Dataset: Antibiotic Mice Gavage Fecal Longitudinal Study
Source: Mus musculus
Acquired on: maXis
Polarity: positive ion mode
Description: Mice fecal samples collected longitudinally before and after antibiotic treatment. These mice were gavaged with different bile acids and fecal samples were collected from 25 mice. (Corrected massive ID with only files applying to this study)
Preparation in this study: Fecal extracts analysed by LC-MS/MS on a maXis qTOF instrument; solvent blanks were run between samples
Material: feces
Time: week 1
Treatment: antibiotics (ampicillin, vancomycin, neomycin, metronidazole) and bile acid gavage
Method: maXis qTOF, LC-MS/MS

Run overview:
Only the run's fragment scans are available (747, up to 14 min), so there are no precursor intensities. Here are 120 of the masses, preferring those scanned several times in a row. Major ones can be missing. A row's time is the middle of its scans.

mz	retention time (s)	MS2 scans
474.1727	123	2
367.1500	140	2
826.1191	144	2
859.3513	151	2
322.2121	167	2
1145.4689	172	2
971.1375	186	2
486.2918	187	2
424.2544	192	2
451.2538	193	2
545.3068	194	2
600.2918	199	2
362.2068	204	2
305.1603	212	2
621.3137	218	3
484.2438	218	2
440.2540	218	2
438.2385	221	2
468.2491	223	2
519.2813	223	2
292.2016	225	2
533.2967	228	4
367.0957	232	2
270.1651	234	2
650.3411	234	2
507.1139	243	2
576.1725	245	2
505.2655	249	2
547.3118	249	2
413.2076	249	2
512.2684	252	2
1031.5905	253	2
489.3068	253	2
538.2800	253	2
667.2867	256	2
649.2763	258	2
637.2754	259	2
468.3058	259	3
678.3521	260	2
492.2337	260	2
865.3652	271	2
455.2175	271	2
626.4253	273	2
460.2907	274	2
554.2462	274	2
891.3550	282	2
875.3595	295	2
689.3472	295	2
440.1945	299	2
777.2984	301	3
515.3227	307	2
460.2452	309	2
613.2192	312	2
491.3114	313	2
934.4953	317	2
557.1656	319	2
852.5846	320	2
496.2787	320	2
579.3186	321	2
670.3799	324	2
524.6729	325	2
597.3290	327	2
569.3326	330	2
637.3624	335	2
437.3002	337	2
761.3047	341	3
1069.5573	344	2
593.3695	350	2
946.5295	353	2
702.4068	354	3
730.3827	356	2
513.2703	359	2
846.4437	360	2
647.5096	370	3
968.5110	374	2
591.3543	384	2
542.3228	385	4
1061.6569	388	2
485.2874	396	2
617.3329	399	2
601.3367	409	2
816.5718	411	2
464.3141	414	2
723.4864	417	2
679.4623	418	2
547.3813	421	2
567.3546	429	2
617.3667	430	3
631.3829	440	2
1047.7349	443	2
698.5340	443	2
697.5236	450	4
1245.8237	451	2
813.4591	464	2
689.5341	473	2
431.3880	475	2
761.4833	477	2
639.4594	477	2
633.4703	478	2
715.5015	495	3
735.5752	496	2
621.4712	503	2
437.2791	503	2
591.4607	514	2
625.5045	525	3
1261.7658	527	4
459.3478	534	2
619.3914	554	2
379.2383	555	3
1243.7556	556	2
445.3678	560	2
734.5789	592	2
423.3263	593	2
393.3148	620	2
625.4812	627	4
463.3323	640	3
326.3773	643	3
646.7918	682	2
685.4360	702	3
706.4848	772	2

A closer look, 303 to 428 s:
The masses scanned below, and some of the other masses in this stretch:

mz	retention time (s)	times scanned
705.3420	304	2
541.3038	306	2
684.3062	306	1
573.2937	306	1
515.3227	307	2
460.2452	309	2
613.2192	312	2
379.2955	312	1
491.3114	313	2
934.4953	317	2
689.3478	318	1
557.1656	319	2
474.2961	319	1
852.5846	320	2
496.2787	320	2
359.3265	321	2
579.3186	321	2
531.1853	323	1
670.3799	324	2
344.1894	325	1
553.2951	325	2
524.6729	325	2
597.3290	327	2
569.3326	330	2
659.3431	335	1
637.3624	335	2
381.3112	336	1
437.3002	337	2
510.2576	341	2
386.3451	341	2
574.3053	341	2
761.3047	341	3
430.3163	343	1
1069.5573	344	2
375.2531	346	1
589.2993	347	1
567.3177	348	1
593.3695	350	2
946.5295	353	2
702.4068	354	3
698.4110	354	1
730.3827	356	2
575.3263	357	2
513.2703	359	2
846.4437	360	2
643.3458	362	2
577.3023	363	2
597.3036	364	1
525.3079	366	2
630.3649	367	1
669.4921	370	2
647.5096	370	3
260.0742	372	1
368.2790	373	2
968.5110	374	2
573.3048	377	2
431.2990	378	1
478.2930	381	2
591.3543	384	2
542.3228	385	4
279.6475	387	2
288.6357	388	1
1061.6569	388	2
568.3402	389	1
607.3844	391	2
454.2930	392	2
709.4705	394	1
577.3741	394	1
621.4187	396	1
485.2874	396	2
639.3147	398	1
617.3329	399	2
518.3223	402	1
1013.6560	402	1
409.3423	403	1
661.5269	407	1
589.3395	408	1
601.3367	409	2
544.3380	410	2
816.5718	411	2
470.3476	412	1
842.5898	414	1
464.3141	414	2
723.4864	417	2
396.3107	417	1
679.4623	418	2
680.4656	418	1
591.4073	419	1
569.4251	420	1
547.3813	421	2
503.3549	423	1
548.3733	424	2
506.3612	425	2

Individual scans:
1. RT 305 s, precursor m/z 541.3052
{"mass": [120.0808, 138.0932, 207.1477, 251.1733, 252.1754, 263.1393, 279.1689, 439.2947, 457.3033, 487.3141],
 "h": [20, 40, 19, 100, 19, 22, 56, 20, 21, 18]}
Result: Low-mass fragments fit 120.0808 C8H10N+. Possible markers: 120.0808 (phenylalanine immonium).

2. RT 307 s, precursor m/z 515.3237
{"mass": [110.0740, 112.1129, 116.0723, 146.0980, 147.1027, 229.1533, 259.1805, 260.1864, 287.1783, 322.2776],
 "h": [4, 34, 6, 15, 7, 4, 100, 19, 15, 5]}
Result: Ion formula probably C28H43N4O5+. A better scan would help confirm this.
Structure candidates for C28H42N4O5 [M+H]+, most likely first: 13% CC(C)CC1NCCN(C(Cc2ccccc2)C(=O)N2CCC(CC(N)=O)C2C(=O)OC(C)(C)C)C1=O | 87% something else
Annotated peaks: 112.1129 = C7H14N+ | 259.1805 = C16H23N2O+

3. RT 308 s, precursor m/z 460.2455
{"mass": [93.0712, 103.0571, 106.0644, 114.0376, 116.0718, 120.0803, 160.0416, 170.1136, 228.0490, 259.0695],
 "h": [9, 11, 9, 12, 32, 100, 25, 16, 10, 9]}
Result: Ion formula probably C25H30N7O2+.
Annotated peaks: 106.0644 = C7H8N+ | 120.0803 = C8H10N+

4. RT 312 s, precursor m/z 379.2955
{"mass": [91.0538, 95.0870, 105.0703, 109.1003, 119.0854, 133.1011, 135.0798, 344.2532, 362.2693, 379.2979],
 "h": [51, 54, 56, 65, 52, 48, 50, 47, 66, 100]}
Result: Neutral losses: NH3 to 362.2693. Low-mass fragments fit 133.1011 C10H13+, 119.0854 C9H11+, 105.0703 C8H9+, 91.0538 C7H7+. Possible markers: 91.0538 (benzyl or tropylium).

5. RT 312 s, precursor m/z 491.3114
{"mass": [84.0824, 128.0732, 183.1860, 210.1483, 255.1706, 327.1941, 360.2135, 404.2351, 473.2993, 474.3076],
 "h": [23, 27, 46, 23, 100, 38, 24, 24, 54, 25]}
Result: Ion formula probably C27H43N2O6+.
Annotated peaks: 183.1860 = C11H23N2+ | 210.1483 = C12H20NO2+ | 255.1706 = C13H23N2O3+ | 327.1941 = C21H27O3+ | 404.2351 = C27H32O3+• | 473.2993 = C27H41N2O5+ (loss of H2O) | 474.3076 = C27H42N2O5+•

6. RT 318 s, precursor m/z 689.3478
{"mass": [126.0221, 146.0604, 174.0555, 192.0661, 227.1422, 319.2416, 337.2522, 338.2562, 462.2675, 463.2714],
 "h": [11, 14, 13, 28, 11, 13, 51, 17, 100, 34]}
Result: Ion formula probably C36H53N2O9S+.
Structure candidates for C36H52N2O9S [M+H]+, most likely first: 16% CC(CCC(=O)NCCS(=O)(=O)O)C1CCC2C3C(O)CC4CC(OC(=O)CC5C(=O)Nc6ccccc65)CCC4(C)C3CC(O)C12C (in silico) | 84% something else
Annotated peaks: 126.0221 = C2H8NO3S+ | 146.0604 = C9H8NO+ | 174.0555 = C10H8NO2+ | 192.0661 = C10H10NO3+ | 227.1422 = C16H19O+

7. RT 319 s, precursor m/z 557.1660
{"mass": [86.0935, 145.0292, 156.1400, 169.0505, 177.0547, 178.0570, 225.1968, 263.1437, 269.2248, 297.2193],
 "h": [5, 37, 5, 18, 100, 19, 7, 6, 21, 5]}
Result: Ion formula probably C28H29O12+. A better scan would help confirm this.
Annotated peaks: 145.0292 = C9H5O2+ | 177.0547 = C10H9O3+ | 263.1437 = C19H19O+

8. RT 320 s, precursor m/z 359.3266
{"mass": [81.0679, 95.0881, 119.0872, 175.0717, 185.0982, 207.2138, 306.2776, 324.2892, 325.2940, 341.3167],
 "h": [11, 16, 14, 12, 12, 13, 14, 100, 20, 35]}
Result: Ion formula probably C20H43N2O3+.
Annotated peaks: 306.2776 = C20H36NO+ (loss of 2 H2O + NH3) | 324.2892 = C20H38NO2+ (loss of H2O + NH3) | 341.3167 = C20H41N2O2+ (loss of H2O)

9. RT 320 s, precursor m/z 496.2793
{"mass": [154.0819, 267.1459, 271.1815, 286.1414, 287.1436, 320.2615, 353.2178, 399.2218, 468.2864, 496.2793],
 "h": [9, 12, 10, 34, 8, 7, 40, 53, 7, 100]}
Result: C26H39N3NaO5+; most likely C26H39N3O5 as [M+Na]+. No structure assigned. Another ion of the same compound would help confirm this.
Annotated peaks: 154.0819 = C3H12N3O4+ | 267.1459 = C15H20N2NaO+ | 286.1414 = C15H21NNaO3+ | 496.2793 = precursor

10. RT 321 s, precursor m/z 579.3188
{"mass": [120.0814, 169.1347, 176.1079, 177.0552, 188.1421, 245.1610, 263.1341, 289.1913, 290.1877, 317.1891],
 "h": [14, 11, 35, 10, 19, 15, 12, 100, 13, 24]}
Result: C32H43N4O6+; most likely C32H42N4O6 as [M+H]+. No structure assigned. A better scan would help confirm this.
Annotated peaks: 120.0814 = C8H10N+ | 177.0552 = C10H9O3+ | 245.1610 = C10H21N4O3+ | 263.1341 = C9H19N4O5+ | 289.1913 = C17H25N2O2+ | 290.1877 = C18H26O3+• | 317.1891 = C23H25O+

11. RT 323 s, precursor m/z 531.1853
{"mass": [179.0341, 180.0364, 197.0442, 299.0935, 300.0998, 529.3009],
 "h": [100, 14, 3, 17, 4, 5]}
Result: The ion is C27H31O11+.
Annotated peaks: 179.0341 = C9H7O4+

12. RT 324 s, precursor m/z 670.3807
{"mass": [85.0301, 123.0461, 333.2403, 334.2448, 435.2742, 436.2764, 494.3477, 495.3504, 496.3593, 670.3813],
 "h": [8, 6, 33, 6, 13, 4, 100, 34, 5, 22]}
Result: C34H56NO12+; most likely C34H55NO12 as [M+H]+. No structure assigned.
Structure candidates for C34H55NO12 [M+H]+, most likely first: 22% C[N+](C)(C)CC(CC(=O)[O-])OC(=O)CCCCCCCCCCCCCCc1cc(O)cc(OC2OC(C(=O)O)C(O)C(O)C2O)c1 (in silico) | 78% something else
Annotated peaks: 435.2742 = C25H39O6+ | 494.3477 = C28H48NO6+ | 670.3813 = precursor

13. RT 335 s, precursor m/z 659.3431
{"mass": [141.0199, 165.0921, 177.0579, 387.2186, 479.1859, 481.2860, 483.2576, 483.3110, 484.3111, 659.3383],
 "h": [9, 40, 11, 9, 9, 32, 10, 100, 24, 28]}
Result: Ion formula probably C34H52NaO11+. A better scan would help confirm this.

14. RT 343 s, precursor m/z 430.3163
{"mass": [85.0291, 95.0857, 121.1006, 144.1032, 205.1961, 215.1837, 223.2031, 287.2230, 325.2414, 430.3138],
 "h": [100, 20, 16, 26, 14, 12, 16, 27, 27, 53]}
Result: [M+H]+ of CAR 16:1;O2, C23H43NO6 (rule-based lipid annotation). Only the carbons, unsaturation and extra oxygens of the chain are known.
Annotated peaks: 85.0291 = C4H5O2+ | 95.0857 = C7H11+ | 121.1006 = C9H13+ | 430.3138 = precursor

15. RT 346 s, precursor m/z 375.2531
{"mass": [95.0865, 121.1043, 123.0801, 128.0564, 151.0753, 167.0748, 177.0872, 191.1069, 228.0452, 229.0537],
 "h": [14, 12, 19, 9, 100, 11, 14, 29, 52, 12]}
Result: The ion is C23H35O4+.
Annotated peaks: 123.0801 = C8H11O+ | 151.0753 = C9H11O2+ | 191.1069 = C12H15O2+

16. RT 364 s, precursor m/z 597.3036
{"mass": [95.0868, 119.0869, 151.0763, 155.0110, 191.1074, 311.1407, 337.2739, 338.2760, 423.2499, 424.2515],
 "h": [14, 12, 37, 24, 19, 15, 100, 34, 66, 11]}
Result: A weak lead: LPI 18:2, C27H49O12P, [M+H]+.
Annotated peaks: 155.0110 = C3H8O5P+ | 191.1074 = C12H15O2+ | 311.1407 = C16H24O4P+ | 337.2739 = C21H37O3+ | 423.2499 = C20H40O7P+

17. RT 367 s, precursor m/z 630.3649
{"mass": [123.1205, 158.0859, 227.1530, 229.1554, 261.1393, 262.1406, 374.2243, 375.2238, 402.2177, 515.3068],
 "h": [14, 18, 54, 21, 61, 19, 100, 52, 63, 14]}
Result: Not annotated.

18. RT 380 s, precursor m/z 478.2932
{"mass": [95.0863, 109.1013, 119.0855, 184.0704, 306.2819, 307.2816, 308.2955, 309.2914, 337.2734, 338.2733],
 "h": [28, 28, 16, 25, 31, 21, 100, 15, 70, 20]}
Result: The ion is C23H45NO7P+. Likely class: Glycerophospholipids.
Annotated peaks: 95.0863 = C7H11+ | 109.1013 = C8H13+ | 119.0855 = C9H11+ | 308.2955 = C20H38NO+ | 337.2734 = C21H37O3+

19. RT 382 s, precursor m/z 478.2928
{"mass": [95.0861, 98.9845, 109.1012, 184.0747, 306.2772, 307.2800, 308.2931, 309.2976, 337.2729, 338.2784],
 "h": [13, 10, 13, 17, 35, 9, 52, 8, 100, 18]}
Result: The ion is C23H45NO7P+. Likely class: Glycerophospholipids.
Annotated peaks: 95.0861 = C7H11+ | 98.9845 = H4O4P+ | 109.1012 = C8H13+ | 184.0747 = C12H10NO+ | 337.2729 = C21H37O3+

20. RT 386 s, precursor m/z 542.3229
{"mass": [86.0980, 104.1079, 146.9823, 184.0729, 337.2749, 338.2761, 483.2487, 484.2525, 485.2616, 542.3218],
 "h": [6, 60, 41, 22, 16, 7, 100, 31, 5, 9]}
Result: C26H50NNaO7P+; most likely C26H50NO7P as [M+Na]+. No structure assigned. Likely class: Glycerophospholipids.
Annotated peaks: 104.1079 = C5H14NO+ | 146.9823 = C2H5NaO4P+ | 337.2749 = C21H37O3+ | 483.2487 = C23H41NaO7P+ (loss of C3H9N) | 485.2616 = C23H43NaO7P+ (loss of C3H7N) | 542.3218 = precursor

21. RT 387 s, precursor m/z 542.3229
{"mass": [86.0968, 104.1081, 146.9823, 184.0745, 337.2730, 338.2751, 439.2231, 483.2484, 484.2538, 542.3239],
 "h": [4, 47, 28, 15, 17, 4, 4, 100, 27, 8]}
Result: C26H50NNaO7P+; most likely C26H50NO7P as [M+Na]+. No structure assigned. Likely class: Glycerophospholipids.
Annotated peaks: 146.9823 = C2H5NaO4P+ | 337.2730 = C21H37O3+ | 483.2484 = C23H41NaO7P+ (loss of C3H9N) | 542.3239 = precursor

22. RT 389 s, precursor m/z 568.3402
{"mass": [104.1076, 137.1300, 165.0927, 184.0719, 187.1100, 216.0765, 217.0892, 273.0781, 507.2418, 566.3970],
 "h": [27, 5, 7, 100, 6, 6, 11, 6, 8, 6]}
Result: Lipid: LPC 22:6 (C30H50NO7P, [M+H]+). Double-bond position and branching are not determined.
Annotated peaks: 104.1076 = C5H14NO+ | 217.0892 = C16H11N+•

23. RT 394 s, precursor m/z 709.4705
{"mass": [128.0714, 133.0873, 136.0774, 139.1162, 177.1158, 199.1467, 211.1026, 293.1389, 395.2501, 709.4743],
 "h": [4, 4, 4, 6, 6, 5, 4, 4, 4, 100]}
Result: Ion formula probably C34H70NaO13+. Another ion of the same compound would help confirm this.

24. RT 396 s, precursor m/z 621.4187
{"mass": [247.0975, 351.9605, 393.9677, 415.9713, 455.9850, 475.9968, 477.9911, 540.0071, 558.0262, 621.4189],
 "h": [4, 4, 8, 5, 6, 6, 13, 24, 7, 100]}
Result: The ion is C30H62NaO11+. Another ion of the same compound would help confirm this.

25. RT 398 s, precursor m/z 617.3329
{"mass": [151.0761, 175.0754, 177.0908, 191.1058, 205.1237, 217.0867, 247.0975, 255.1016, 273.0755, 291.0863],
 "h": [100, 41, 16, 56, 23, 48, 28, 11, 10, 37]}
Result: Ion formula probably C34H49O10+.
Annotated peaks: 151.0761 = C9H11O2+ | 175.0754 = C11H11O2+ | 177.0908 = C11H13O2+ | 191.1058 = C12H15O2+ | 217.0867 = C13H13O3+ | 255.1016 = C16H15O3+ | 273.0755 = C15H13O5+ | 291.0863 = C15H15O6+

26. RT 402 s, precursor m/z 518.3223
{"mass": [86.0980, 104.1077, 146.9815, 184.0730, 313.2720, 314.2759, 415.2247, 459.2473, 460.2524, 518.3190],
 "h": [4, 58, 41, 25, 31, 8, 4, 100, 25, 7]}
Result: [M+Na]+ of LPC 16:0, C24H50NO7P.
Annotated peaks: 104.1077 = C5H14NO+ | 146.9815 = C2H5NaO4P+ | 459.2473 = C21H41NaO7P+ (loss of C3H9N) | 518.3190 = precursor

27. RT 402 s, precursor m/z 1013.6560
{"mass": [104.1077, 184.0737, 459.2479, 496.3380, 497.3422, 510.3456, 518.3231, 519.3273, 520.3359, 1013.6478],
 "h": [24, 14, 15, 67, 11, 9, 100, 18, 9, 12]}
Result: Appears at about the same time as scan 26, and together they fit one molecule, C24H50NO7P, as [M+Na]+ there and [2M+Na]+ here. So this ion is probably C48H100N2NaO14P2+.
Annotated peaks: 104.1077 = C5H14NO+ | 1013.6478 = precursor

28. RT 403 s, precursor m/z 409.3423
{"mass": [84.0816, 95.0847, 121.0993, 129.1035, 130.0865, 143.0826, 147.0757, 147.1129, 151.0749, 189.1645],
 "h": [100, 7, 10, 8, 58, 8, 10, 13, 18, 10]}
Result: Low-mass fragments fit 147.1129 C6H15N2O2+, 147.0757 C5H11N2O3+, 130.0865 C6H12NO2+.

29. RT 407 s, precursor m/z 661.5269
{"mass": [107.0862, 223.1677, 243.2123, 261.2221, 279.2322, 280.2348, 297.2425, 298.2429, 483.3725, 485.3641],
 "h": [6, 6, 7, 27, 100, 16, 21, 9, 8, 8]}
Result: Unassigned.

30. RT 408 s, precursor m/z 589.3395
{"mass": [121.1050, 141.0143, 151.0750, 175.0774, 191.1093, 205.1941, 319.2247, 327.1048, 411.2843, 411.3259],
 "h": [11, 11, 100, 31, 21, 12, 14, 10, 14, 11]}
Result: Unknown.

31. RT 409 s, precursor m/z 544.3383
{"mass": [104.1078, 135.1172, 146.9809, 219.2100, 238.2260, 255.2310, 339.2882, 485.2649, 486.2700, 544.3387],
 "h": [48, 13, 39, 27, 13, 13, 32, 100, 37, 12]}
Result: A weak lead: LPC 18:1, C26H52NO7P, [M+Na]+.
Annotated peaks: 104.1078 = C5H14NO+ | 135.1172 = C10H15+ | 146.9809 = C2H5NaO4P+ | 219.2100 = C16H27+ | 255.2310 = C16H31O2+ | 339.2882 = C21H39O3+ | 485.2649 = C23H43NaO7P+ (loss of C3H9N) | 544.3387 = precursor

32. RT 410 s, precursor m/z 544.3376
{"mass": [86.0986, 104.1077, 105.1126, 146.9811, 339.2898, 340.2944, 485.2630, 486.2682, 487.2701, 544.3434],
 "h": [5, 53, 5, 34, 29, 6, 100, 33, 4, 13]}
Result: C26H52NNaO7P+; most likely C26H52NO7P as [M+Na]+. No structure assigned. Likely class: Glycerophospholipids.
Annotated peaks: 104.1077 = C5H14NO+ | 146.9811 = C2H5NaO4P+ | 339.2898 = C21H39O3+ | 485.2630 = C23H43NaO7P+ (loss of C3H9N) | 544.3434 = precursor

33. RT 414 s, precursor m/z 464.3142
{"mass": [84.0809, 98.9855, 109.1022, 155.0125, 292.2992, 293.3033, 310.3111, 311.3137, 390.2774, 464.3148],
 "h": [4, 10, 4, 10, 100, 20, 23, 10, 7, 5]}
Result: C23H47NO6P+; most likely C23H46NO6P as [M+H]+. No structure assigned. Likely class: Glycerophospholipids.
Structure candidates for C23H46NO6P [M+H]+, most likely first: 14% CCCCCC=CCC=CCCCCCCCCNCCOP(=O)(O)OCC(O)CO (in silico) | 86% something else
Annotated peaks: 84.0809 = C5H10N+ | 292.2992 = C20H38N+ | 310.3111 = C20H40NO+ | 390.2774 = C20H41NO4P+ (loss of C3H6O2) | 464.3148 = precursor

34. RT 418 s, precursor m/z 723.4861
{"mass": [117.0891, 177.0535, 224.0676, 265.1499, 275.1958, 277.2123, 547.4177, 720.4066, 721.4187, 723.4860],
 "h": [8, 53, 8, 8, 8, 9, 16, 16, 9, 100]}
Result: C35H72NaO13+; most likely C35H72O13 as [M+Na]+. No structure assigned. Another ion of the same compound would help confirm this.
Annotated peaks: 177.0535 = C10H9O3+ | 224.0676 = C11H12O5+• | 547.4177 = C30H59O8+ | 723.4860 = precursor

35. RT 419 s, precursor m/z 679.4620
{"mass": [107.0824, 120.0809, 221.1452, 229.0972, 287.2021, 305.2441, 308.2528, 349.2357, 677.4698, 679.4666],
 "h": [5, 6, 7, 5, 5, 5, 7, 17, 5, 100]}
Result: Low-mass fragments fit 120.0809 C8H10N+. Possible markers: 120.0809 (phenylalanine immonium).

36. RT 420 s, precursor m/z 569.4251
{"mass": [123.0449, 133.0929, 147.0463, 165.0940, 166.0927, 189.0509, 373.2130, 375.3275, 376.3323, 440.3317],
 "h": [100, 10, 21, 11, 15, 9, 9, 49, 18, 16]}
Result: Ion formula probably C29H61O10+. Another ion of the same compound would help confirm this.

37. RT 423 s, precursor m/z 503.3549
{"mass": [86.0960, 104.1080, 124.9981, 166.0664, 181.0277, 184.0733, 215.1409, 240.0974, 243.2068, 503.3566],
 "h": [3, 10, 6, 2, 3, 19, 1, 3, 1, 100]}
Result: Low-mass fragments fit 86.0960 C5H12N+.

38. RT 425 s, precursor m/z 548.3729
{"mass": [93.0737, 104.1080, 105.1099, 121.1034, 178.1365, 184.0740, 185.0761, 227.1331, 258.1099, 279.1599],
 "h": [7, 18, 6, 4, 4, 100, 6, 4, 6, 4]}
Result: Fragments are those of a lysophosphatidylcholine. Mass fits LPC 20:2, C28H54NO7P, as [M+H]+.
Annotated peaks: 184.0740 = C5H15NO4P+ | 258.1099 = C8H21NO6P+

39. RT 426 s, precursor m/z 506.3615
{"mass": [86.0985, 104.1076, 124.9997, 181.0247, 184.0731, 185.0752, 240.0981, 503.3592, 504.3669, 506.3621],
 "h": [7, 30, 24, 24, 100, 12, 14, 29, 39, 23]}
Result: A weak lead: LPC O-18:2, C26H52NO6P, [M+H]+.
Annotated peaks: 104.1076 = C5H14NO+ | 124.9997 = C2H6O4P+ | 184.0731 = C5H15NO4P+ | 506.3621 = precursor

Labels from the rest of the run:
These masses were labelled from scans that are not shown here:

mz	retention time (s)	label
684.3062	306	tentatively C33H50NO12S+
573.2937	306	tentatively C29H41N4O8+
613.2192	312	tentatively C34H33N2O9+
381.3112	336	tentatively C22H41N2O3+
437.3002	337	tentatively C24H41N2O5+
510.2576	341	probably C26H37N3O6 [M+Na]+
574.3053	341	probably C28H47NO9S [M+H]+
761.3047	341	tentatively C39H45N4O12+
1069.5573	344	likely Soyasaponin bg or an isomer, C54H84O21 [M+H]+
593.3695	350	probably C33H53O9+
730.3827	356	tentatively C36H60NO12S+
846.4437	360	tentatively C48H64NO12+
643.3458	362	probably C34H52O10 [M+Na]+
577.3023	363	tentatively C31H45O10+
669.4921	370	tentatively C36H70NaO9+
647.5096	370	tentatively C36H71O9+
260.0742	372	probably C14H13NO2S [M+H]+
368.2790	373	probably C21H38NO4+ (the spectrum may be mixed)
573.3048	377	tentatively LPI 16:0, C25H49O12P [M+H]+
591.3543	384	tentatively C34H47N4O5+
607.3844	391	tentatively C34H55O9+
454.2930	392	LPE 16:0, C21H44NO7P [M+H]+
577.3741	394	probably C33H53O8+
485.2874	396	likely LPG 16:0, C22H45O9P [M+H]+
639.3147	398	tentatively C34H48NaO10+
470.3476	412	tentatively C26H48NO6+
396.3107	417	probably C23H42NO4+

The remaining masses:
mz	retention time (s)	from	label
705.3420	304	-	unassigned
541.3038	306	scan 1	unassigned
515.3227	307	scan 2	tentatively C28H43N4O5+
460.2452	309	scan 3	tentatively C25H30N7O2+
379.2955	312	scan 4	unassigned
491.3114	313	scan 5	tentatively C27H43N2O6+
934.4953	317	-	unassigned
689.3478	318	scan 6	tentatively C36H53N2O9S+
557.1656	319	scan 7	tentatively C28H29O12+
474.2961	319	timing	probably [M+H]+ of the molecule that gives 496.2787 (C26H39N3O5)
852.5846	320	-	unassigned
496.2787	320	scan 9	probably C26H39N3O5 [M+Na]+
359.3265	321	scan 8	tentatively C20H43N2O3+
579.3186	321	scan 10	probably C32H42N4O6 [M+H]+
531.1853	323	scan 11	C27H31O11+
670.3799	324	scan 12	probably C34H55NO12 [M+H]+
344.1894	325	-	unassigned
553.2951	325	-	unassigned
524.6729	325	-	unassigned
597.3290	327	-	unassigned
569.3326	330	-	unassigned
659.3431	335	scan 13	tentatively C34H52NaO11+
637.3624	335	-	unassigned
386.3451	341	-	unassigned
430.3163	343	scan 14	CAR 16:1;O2, C23H43NO6 [M+H]+
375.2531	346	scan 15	C23H35O4+
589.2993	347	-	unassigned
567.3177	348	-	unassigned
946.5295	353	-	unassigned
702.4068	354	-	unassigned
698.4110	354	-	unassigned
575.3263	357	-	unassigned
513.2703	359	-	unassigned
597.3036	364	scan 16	tentatively LPI 18:2, C27H49O12P [M+H]+
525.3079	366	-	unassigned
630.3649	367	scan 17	unassigned
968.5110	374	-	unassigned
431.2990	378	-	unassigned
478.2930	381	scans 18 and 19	C23H45NO7P+
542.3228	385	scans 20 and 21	probably C26H50NO7P [M+Na]+
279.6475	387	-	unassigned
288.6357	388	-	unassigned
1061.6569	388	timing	probably [2M+Na]+ of the molecule that gives 542.3228 (C26H50NO7P)
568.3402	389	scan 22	LPC 22:6, C30H50NO7P [M+H]+
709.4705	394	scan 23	tentatively C34H70NaO13+
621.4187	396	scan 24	probably C30H62NaO11+
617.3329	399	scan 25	tentatively C34H49O10+
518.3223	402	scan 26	LPC 16:0, C24H50NO7P [M+Na]+
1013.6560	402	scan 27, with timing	probably [2M+Na]+ of the molecule that gives 518.3223 (LPC 16:0)
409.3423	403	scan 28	unassigned
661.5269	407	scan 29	unassigned
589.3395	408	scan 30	unassigned
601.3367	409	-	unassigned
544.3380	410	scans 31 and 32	tentatively LPC 18:1, C26H52NO7P [M+Na]+
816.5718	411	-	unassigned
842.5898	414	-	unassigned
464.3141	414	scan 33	probably C23H46NO6P [M+H]+
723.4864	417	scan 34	probably C35H72O13 [M+Na]+
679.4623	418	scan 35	unassigned
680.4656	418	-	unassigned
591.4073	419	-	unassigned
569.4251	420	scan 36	tentatively C29H61O10+
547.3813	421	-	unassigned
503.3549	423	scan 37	unassigned
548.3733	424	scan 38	LPC 20:2, C28H54NO7P [M+H]+
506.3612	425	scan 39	tentatively LPC O-18:2, C26H52NO6P [M+H]+

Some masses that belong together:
- At 320 s, 2 masses probably come from one molecule, C26H39N3O5: 496.2787 [M+Na]+ and 474.2961 [M+H]+.
- At 385 s, 2 masses probably come from one molecule, C26H50NO7P: 542.3228 [M+Na]+ and 1061.6569 [2M+Na]+.
- At 402 s, 2 masses probably come from one molecule, LPC 16:0 (C24H50NO7P): 518.3223 [M+Na]+ and 1013.6560 [2M+Na]+.